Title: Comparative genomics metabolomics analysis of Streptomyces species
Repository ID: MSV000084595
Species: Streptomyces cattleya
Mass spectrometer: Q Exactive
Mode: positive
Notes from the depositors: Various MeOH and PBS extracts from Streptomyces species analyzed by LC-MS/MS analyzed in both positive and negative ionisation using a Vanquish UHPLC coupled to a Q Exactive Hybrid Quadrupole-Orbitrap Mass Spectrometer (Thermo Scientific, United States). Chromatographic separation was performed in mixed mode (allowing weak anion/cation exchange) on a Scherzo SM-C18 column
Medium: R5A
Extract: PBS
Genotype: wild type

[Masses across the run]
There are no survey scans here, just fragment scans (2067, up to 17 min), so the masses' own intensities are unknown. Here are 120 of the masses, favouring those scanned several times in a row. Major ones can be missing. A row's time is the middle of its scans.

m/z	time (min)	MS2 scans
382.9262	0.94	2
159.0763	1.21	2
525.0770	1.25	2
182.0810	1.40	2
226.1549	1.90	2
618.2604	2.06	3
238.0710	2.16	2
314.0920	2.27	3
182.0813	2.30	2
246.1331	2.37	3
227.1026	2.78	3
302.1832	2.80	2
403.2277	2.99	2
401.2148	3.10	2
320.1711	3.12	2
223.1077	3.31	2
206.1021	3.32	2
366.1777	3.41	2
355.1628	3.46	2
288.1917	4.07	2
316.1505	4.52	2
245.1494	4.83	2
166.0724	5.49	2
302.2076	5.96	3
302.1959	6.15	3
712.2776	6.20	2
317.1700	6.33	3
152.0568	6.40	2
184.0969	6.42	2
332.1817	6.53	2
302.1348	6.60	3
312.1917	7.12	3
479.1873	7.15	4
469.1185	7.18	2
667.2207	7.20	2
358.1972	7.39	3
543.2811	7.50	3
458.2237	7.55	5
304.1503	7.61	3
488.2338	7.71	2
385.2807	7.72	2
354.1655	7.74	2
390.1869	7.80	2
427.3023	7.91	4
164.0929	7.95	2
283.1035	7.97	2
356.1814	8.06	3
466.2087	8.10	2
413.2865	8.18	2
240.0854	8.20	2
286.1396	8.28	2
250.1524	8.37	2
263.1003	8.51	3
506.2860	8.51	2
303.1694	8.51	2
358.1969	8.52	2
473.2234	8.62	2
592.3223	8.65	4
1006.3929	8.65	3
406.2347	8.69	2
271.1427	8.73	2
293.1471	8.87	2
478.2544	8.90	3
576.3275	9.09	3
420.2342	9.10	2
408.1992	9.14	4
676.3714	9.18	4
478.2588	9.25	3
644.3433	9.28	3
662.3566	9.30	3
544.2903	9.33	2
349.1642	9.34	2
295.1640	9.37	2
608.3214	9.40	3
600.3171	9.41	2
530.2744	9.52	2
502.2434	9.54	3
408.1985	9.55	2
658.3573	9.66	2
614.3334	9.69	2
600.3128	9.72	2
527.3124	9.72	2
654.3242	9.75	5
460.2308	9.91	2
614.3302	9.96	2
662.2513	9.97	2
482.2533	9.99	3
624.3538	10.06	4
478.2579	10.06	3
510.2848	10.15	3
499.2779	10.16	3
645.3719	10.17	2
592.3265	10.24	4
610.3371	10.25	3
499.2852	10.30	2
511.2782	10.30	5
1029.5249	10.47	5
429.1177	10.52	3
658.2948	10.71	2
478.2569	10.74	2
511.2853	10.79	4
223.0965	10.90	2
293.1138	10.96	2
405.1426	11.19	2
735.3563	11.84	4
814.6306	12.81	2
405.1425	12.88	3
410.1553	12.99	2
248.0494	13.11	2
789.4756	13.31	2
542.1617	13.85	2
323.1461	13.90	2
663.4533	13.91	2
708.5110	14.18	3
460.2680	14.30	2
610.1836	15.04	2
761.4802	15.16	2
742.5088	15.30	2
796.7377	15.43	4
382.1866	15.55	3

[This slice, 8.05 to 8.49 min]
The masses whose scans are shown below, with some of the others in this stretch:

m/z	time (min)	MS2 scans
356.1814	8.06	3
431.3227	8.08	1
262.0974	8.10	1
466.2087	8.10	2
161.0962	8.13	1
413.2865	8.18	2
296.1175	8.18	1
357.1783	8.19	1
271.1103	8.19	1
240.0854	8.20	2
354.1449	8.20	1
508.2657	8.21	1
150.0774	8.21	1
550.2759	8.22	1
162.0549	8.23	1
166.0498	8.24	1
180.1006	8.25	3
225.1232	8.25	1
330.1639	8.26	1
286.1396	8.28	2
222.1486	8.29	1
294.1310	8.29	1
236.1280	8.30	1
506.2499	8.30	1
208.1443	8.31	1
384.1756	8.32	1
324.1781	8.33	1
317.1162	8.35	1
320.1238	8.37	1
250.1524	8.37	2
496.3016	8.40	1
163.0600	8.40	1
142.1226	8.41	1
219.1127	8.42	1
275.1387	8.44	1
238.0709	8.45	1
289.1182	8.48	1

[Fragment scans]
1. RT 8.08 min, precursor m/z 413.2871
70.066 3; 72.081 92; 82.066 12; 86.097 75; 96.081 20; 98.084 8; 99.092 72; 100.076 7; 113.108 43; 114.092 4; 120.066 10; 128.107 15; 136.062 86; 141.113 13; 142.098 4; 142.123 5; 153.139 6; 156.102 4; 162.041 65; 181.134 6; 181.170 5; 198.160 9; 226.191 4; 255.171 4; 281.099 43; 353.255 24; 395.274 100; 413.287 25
Ion formula C19H37N6O4+; adduct and structure open.
Annotated peaks: 72.081 C4H10N+; 82.066 C5H8N+; 86.097 C5H12N+; 96.081 C6H10N+; 99.092 C5H11N2+; 100.076 C5H10NO+; 113.108 C6H13N2+; 114.092 C6H12NO+; 120.066 C4H10NO3+; 128.107 C7H14NO+; 136.062 C5H6N5+; 141.113 C6H13N4+; 142.098 C6H12N3O+; 142.123 C8H16NO+; 153.139 C9H17N2+; 156.102 C8H14NO2+; 162.041 C6H4N5O+; 181.134 C10H17N2O+; 181.170 C11H21N2+; 198.160 C10H20N3O+; 353.255 C18H33N4O3+ (CH4N2O lost); 413.287 precursor

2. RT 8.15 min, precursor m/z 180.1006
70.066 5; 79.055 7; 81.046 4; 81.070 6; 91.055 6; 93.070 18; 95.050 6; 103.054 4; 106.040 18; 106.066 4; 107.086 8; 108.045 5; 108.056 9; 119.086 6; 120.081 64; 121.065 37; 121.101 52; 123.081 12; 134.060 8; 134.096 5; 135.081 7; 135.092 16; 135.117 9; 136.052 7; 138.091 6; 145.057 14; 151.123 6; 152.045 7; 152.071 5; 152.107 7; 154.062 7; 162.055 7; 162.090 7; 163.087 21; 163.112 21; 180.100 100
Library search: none. No formula scored well. Mass differences fit H2O to 162.090, CO to 152.107, CH3NO to 135.081. Small ions: 152.071 C8H10NO2+, 138.091 C8H12NO+, 135.092 C8H11N2+, 135.081 C9H11O+, 134.096 C9H12N+, 123.081 C8H11O+, 121.101 C9H13+, 121.065 C8H9O+, 120.081 C8H10N+, 119.086 C9H11+, 107.086 C8H11+, 106.066 C7H8N+, 106.040 C5H4N3+, 103.054 C8H7+, 95.050 C6H7O+, 93.070 C7H9+, 91.055 C7H7+, 81.070 C6H9+, 79.055 C6H7+, 70.066 C4H8N+. Possible markers: 120.081 (phenylalanine immonium).

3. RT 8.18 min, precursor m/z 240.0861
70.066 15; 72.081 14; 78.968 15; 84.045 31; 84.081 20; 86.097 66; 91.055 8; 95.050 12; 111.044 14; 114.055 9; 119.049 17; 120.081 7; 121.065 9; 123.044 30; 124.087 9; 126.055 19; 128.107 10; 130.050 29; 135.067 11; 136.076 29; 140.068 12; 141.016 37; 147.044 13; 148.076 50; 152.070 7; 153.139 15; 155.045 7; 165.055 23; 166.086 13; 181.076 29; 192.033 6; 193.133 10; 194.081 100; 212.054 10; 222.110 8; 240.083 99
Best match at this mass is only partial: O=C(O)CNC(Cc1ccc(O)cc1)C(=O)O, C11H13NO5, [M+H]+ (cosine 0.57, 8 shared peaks). Ranked ion formulas (unconfirmed): C11H14NO5+ 0.81. The first would be C11H13NO5 as [M+H]+. Assuming C11H14NO5+: assigned ions: 194.081 C10H12NO3+, 166.086 C9H12NO2+, 165.055 C9H9O3+, 152.070 C8H10NO2+, 148.076 C9H10NO+, 147.044 C9H7O2+, 136.076 C8H10NO+, 130.050 C5H8NO3+, 126.055 C6H8NO2+, 123.044 C7H7O2+, 121.065 C8H9O+, 120.081 C8H10N+, 119.049 C8H7O+, 114.055 C5H8NO2+, 111.044 C6H7O2+, 95.050 C6H7O+, 91.055 C7H7+, 84.081 C5H10N+, 84.045 C4H6NO+, 72.081 C4H10N+, 70.066 C4H8N+. Mass differences fit CH2O2 to 194.081, C2H2O3 to 166.086, C2H5NO2 to 165.055, C5H7NO3 to 111.044.

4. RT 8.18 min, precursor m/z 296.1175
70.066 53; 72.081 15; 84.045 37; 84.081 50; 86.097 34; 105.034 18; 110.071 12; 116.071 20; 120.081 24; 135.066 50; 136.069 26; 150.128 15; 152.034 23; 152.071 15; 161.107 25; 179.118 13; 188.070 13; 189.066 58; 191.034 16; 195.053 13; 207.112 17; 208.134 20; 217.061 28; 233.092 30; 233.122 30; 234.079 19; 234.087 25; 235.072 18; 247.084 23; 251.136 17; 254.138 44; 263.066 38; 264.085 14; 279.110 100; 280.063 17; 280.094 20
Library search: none. No formula scored well. Small ions: 161.107 C10H13N2+, 152.071 C8H10NO2+, 150.128 C10H16N+, 135.066 C6H7N4+, 120.081 C8H10N+, 116.071 C5H10NO2+, 110.071 C5H8N3+, 86.097 C5H12N+, 84.081 C5H10N+, 84.045 C4H6NO+, 72.081 C4H10N+, 70.066 C4H8N+. Possible markers: 120.081 (phenylalanine immonium), 86.097 (leucine or isoleucine immonium), 84.081 (lysine or pipecolate immonium).

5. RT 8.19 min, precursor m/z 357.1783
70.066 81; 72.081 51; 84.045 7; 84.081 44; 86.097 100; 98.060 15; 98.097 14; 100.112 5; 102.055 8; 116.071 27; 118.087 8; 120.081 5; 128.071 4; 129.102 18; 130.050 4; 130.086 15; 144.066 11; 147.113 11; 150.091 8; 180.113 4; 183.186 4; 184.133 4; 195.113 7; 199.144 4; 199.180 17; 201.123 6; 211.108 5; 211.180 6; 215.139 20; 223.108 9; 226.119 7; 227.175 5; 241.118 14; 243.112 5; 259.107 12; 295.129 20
C15H25N4O6+; most likely C15H24N4O6 as [M+H]+. No structure assigned. This scan alone may not settle the call.
Annotated peaks: 70.066 C4H8N+; 72.081 C4H10N+; 84.045 C4H6NO+; 84.081 C5H10N+; 86.097 C5H12N+; 98.060 C5H8NO+; 98.097 C6H12N+; 100.112 C6H14N+; 102.055 C4H8NO2+; 116.071 C5H10NO2+; 118.087 C5H12NO2+; 120.081 C8H10N+; 128.071 C6H10NO2+; 129.102 C6H13N2O+; 130.086 C6H12NO2+; 144.066 C6H10NO3+; 147.113 C6H15N2O2+; 150.091 C9H12NO+; 180.113 C9H14N3O+; 183.186 C11H23N2+; 184.133 C10H18NO2+; 195.113 C10H15N2O2+; 199.180 C11H23N2O+; 201.123 C9H17N2O3+; 211.108 C10H15N2O3+; 211.180 C12H23N2O+; 215.139 C10H19N2O3+; 223.108 C11H15N2O3+; 226.119 C10H16N3O3+; 227.175 C12H23N2O2+; 241.118 C11H17N2O4+; 243.112 C14H15N2O2+; 259.107 C14H15N2O3+; 295.129 C14H19N2O5+ (CH6N2O lost)

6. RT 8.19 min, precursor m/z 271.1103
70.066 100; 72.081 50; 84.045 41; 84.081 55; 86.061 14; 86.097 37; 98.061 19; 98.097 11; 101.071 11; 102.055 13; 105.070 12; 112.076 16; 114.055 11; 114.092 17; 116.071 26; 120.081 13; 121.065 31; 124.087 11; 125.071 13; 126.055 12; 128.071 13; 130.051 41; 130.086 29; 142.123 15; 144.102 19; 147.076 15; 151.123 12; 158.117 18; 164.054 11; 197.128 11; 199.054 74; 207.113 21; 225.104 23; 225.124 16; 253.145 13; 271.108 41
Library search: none. Ranked ion formulas (unconfirmed): C12H19N2O3S+ 0.59. The first would be C12H18N2O3S as [M+H]+. Assuming C12H19N2O3S+: assigned product ions: 225.124 C11H17N2O3+, 207.113 C11H15N2O2+, 199.054 C8H11N2O2S+, 197.128 C10H17N2O2+, 164.054 C9H10NS+, 158.117 C8H16NO2+, 151.123 C9H15N2+, 147.076 C5H11N2O3+, 144.102 C7H14NO2+, 142.123 C8H16NO+, 130.086 C6H12NO2+, 130.051 C5H8NO3+, 128.071 C6H10NO2+, 126.055 C6H8NO2+, 125.071 C6H9N2O+, 121.065 C8H9O+, 120.081 C8H10N+, 116.071 C5H10NO2+, 114.092 C6H12NO+, 114.055 C5H8NO2+, 112.076 C6H10NO+, 105.070 C8H9+, 102.055 C4H8NO2+, 101.071 C4H9N2O+, 98.097 C6H12N+, 98.061 C5H8NO+, 86.097 C5H12N+, 86.061 C4H8NO+, 84.081 C5H10N+, 84.045 C4H6NO+, 72.081 C4H10N+, 70.066 C4H8N+.

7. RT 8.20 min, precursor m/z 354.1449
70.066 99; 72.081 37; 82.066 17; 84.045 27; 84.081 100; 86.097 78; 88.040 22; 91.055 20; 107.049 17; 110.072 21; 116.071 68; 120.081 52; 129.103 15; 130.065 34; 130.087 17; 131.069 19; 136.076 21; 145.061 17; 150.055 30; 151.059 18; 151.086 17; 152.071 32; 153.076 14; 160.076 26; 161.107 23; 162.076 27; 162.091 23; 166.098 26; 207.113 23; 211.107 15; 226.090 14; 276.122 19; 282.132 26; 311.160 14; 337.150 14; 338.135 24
Tentative composition C19H20N3O4+. Another ion of the same compound would help confirm this.
Annotated peaks: 70.066 C4H8N+; 72.081 C4H10N+; 82.066 C5H8N+; 84.045 C4H6NO+; 84.081 C5H10N+; 86.097 C5H12N+; 88.040 C3H6NO2+; 91.055 C7H7+; 107.049 C7H7O+; 110.072 C5H8N3+; 116.071 C5H10NO2+; 120.081 C8H10N+; 129.103 C6H13N2O+; 130.065 C9H8N+; 130.087 C6H12NO2+; 136.076 C8H10NO+; 145.061 C5H9N2O3+; 150.055 C8H8NO2+; 151.086 C8H11N2O+; 152.071 C8H10NO2+; 160.076 C10H10NO+; 161.107 C10H13N2+; 162.076 C6H12NO4+; 162.091 C10H12NO+; 166.098 C8H12N3O+; 207.113 C11H15N2O2+; 211.107 C10H15N2O3+

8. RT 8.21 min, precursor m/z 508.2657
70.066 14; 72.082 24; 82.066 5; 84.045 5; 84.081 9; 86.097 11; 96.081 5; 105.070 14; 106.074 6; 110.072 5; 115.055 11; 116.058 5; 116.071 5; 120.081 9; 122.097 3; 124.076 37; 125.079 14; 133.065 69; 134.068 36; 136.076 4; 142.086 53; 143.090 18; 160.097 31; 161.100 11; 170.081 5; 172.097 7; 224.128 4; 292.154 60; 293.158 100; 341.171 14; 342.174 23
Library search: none. Ranked ion formulas (unconfirmed): C25H38N3O8+ 0.26. Small ions: 172.097 C8H14NO3+, 170.081 C8H12NO3+, 160.097 C7H14NO3+, 142.086 C7H12NO2+, 124.076 C7H10NO+, 120.081 C8H10N+, 116.071 C5H10NO2+, 115.055 C9H7+, 105.070 C8H9+, 96.081 C6H10N+, 86.097 C5H12N+, 84.081 C5H10N+.

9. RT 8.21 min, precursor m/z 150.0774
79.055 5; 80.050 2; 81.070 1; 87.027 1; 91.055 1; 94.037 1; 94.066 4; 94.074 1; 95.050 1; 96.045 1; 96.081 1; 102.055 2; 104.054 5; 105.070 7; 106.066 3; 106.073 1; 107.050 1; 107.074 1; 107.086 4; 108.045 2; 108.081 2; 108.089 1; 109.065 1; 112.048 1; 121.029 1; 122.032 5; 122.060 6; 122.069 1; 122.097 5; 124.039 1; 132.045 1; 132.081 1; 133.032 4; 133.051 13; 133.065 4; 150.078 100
C6H8N5+; most likely C6H7N5 as [M+H]+. No structure assigned.

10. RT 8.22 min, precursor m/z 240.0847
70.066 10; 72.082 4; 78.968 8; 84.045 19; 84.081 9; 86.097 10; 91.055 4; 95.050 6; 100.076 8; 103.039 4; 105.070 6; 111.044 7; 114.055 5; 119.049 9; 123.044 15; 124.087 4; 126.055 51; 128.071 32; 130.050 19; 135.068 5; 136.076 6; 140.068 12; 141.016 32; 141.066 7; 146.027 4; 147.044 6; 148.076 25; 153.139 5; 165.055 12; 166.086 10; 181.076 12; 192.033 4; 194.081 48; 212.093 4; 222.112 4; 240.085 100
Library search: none. No formula scored well. Small ions: 130.050 C5H8NO3+, 128.071 C6H10NO2+, 126.055 C6H8NO2+, 124.087 C6H10N3+, 114.055 C5H8NO2+, 111.044 C6H7O2+, 103.039 C4H7O3+, 100.076 C5H10NO+, 95.050 C6H7O+, 86.097 C5H12N+, 84.081 C5H10N+, 84.045 C4H6NO+, 70.066 C4H8N+. Possible markers: 86.097 (leucine or isoleucine immonium), 84.081 (lysine or pipecolate immonium), 84.045 (glutamate or glutamine fragment).

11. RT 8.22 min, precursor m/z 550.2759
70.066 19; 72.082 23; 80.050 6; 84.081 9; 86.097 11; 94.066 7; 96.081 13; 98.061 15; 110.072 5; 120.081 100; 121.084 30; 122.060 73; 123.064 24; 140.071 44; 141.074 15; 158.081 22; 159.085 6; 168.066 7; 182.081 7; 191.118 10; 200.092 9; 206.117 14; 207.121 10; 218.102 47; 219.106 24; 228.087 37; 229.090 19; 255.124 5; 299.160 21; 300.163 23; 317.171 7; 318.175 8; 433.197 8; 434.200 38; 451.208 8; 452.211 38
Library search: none. No formula scored well. Small ions: 168.066 C8H10NO3+, 158.081 C7H12NO3+, 140.071 C7H10NO2+, 122.060 C7H8NO+, 120.081 C8H10N+, 110.072 C5H8N3+, 98.061 C5H8NO+, 96.081 C6H10N+, 94.066 C6H8N+, 86.097 C5H12N+, 84.081 C5H10N+, 80.050 C5H6N+, 72.082 C4H10N+. Possible markers: 120.081 (phenylalanine immonium).

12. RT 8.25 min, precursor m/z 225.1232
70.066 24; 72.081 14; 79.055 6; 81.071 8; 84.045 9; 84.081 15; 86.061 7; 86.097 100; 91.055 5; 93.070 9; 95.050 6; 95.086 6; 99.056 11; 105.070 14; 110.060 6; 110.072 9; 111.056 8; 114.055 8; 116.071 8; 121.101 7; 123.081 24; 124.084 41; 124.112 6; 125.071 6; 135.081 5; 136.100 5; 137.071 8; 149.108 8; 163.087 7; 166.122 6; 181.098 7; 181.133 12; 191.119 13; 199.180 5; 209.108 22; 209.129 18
Tentative composition C11H17N2O3+.
Annotated peaks: 70.066 C4H8N+; 72.081 C4H10N+; 79.055 C6H7+; 81.071 C6H9+; 84.045 C4H6NO+; 84.081 C5H10N+; 86.061 C4H8NO+; 86.097 C5H12N+; 91.055 C7H7+; 93.070 C7H9+; 95.050 C6H7O+; 95.086 C7H11+; 99.056 C4H7N2O+; 105.070 C8H9+; 110.060 C6H8NO+; 111.056 C5H7N2O+; 114.055 C5H8NO2+; 116.071 C5H10NO2+; 121.101 C9H13+; 123.081 C8H11O+; 124.112 C8H14N+; 125.071 C6H9N2O+; 135.081 C9H11O+ (C2H6N2O2 lost); 137.071 C7H9N2O+ (C4H8O2 lost); 149.108 C9H13N2+ (C2H4O3 lost); 163.087 C9H11N2O+ (C2H6O2 lost); 166.122 C10H16NO+ (CHNO2 lost); 181.098 C9H13N2O2+ (C2H4O lost); 181.133 C10H17N2O+ (CO2 lost)

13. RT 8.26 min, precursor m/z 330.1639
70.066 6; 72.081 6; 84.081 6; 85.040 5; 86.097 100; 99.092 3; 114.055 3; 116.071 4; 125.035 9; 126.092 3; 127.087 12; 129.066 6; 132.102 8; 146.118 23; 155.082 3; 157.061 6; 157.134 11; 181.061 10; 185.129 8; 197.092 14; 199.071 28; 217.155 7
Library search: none. No formula scored well. Small ions: 157.134 C8H17N2O+, 146.118 C7H16NO2+, 132.102 C6H14NO2+, 129.066 C5H9N2O2+, 127.087 C6H11N2O+, 125.035 C5H5N2O2+, 86.097 C5H12N+, 84.081 C5H10N+, 72.081 C4H10N+. Possible markers: 86.097 (leucine or isoleucine immonium).

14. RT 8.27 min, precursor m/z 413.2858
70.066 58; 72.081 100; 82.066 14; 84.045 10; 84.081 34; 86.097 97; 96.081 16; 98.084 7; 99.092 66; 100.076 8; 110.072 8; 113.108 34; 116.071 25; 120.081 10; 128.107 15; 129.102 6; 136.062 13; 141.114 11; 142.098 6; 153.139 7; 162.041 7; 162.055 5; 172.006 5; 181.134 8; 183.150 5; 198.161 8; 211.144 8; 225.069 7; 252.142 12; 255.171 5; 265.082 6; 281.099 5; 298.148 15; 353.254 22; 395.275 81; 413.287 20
[M+H]+ of C19H36N6O4; a weak lead is Leupeptin analogue LVR (or VLR), CC(=O)NC(CC(C)C)C(=O)NC(C(=O)NC(C=O)CCCN=C(N)N)C(C)C or something close to it.
Annotated peaks: 70.066 C4H8N+; 72.081 C4H10N+; 82.066 C5H8N+; 84.045 C4H6NO+; 84.081 C5H10N+; 86.097 C5H12N+; 96.081 C6H10N+; 99.092 C5H11N2+; 100.076 C5H10NO+; 110.072 C5H8N3+; 113.108 C6H13N2+; 116.071 C5H10NO2+; 120.081 C8H10N+; 128.107 C7H14NO+; 129.102 C6H13N2O+; 136.062 C5H6N5+; 141.114 C6H13N4+; 142.098 C6H12N3O+; 153.139 C9H17N2+; 162.041 C6H4N5O+; 162.055 C9H8NO2+; 181.134 C10H17N2O+; 183.150 C10H19N2O+; 198.161 C10H20N3O+; 211.144 C11H19N2O2+; 255.171 C13H23N2O3+; 353.254 C18H33N4O3+ (CH4N2O lost); 413.287 precursor

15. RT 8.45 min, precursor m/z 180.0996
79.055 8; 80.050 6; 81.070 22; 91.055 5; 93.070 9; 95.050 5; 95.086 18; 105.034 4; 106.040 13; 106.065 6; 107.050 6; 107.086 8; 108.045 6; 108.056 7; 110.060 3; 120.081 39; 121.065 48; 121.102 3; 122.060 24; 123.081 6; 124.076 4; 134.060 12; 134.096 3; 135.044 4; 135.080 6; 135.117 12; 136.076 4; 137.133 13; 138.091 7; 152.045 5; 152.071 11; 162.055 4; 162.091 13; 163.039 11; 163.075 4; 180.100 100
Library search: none. Ranked ion formulas (unconfirmed): C8H15NNaO2+ 0.09. Small ions: 136.076 C8H10NO+, 124.076 C7H10NO+, 122.060 C7H8NO+, 110.060 C6H8NO+, 108.056 C5H6N3+, 108.045 C6H6NO+, 106.065 C7H8N+, 106.040 C5H4N3+, 95.086 C7H11+, 81.070 C6H9+.

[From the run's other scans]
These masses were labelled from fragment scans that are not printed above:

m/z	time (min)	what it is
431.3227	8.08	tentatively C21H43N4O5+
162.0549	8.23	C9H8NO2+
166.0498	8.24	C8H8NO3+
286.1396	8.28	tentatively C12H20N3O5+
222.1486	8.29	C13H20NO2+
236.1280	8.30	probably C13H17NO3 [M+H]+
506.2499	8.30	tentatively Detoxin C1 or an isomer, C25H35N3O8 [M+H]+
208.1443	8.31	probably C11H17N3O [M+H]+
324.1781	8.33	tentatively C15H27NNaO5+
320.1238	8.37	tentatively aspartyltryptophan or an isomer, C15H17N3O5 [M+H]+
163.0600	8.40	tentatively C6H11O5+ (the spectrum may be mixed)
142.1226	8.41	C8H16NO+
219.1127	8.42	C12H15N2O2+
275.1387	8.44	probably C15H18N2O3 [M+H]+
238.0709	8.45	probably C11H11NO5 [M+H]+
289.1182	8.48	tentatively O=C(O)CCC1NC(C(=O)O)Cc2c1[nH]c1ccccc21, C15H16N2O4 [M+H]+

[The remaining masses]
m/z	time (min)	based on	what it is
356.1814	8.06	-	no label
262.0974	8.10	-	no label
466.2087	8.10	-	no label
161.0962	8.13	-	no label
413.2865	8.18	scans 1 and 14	tentatively Leupeptin analogue LVR (or VLR) or an isomer, C19H36N6O4 [M+H]+
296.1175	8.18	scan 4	no label
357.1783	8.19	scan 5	probably C15H24N4O6 [M+H]+
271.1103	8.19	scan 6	no label
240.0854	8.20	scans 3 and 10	no label
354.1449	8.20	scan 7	tentatively C19H20N3O4+
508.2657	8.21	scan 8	no label
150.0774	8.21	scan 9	probably C6H7N5 [M+H]+
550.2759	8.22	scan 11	no label
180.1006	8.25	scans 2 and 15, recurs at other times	no label (perhaps background, or a peak's tail)
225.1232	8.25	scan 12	tentatively C11H17N2O3+
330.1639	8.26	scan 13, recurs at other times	no label (perhaps background, or a peak's tail)
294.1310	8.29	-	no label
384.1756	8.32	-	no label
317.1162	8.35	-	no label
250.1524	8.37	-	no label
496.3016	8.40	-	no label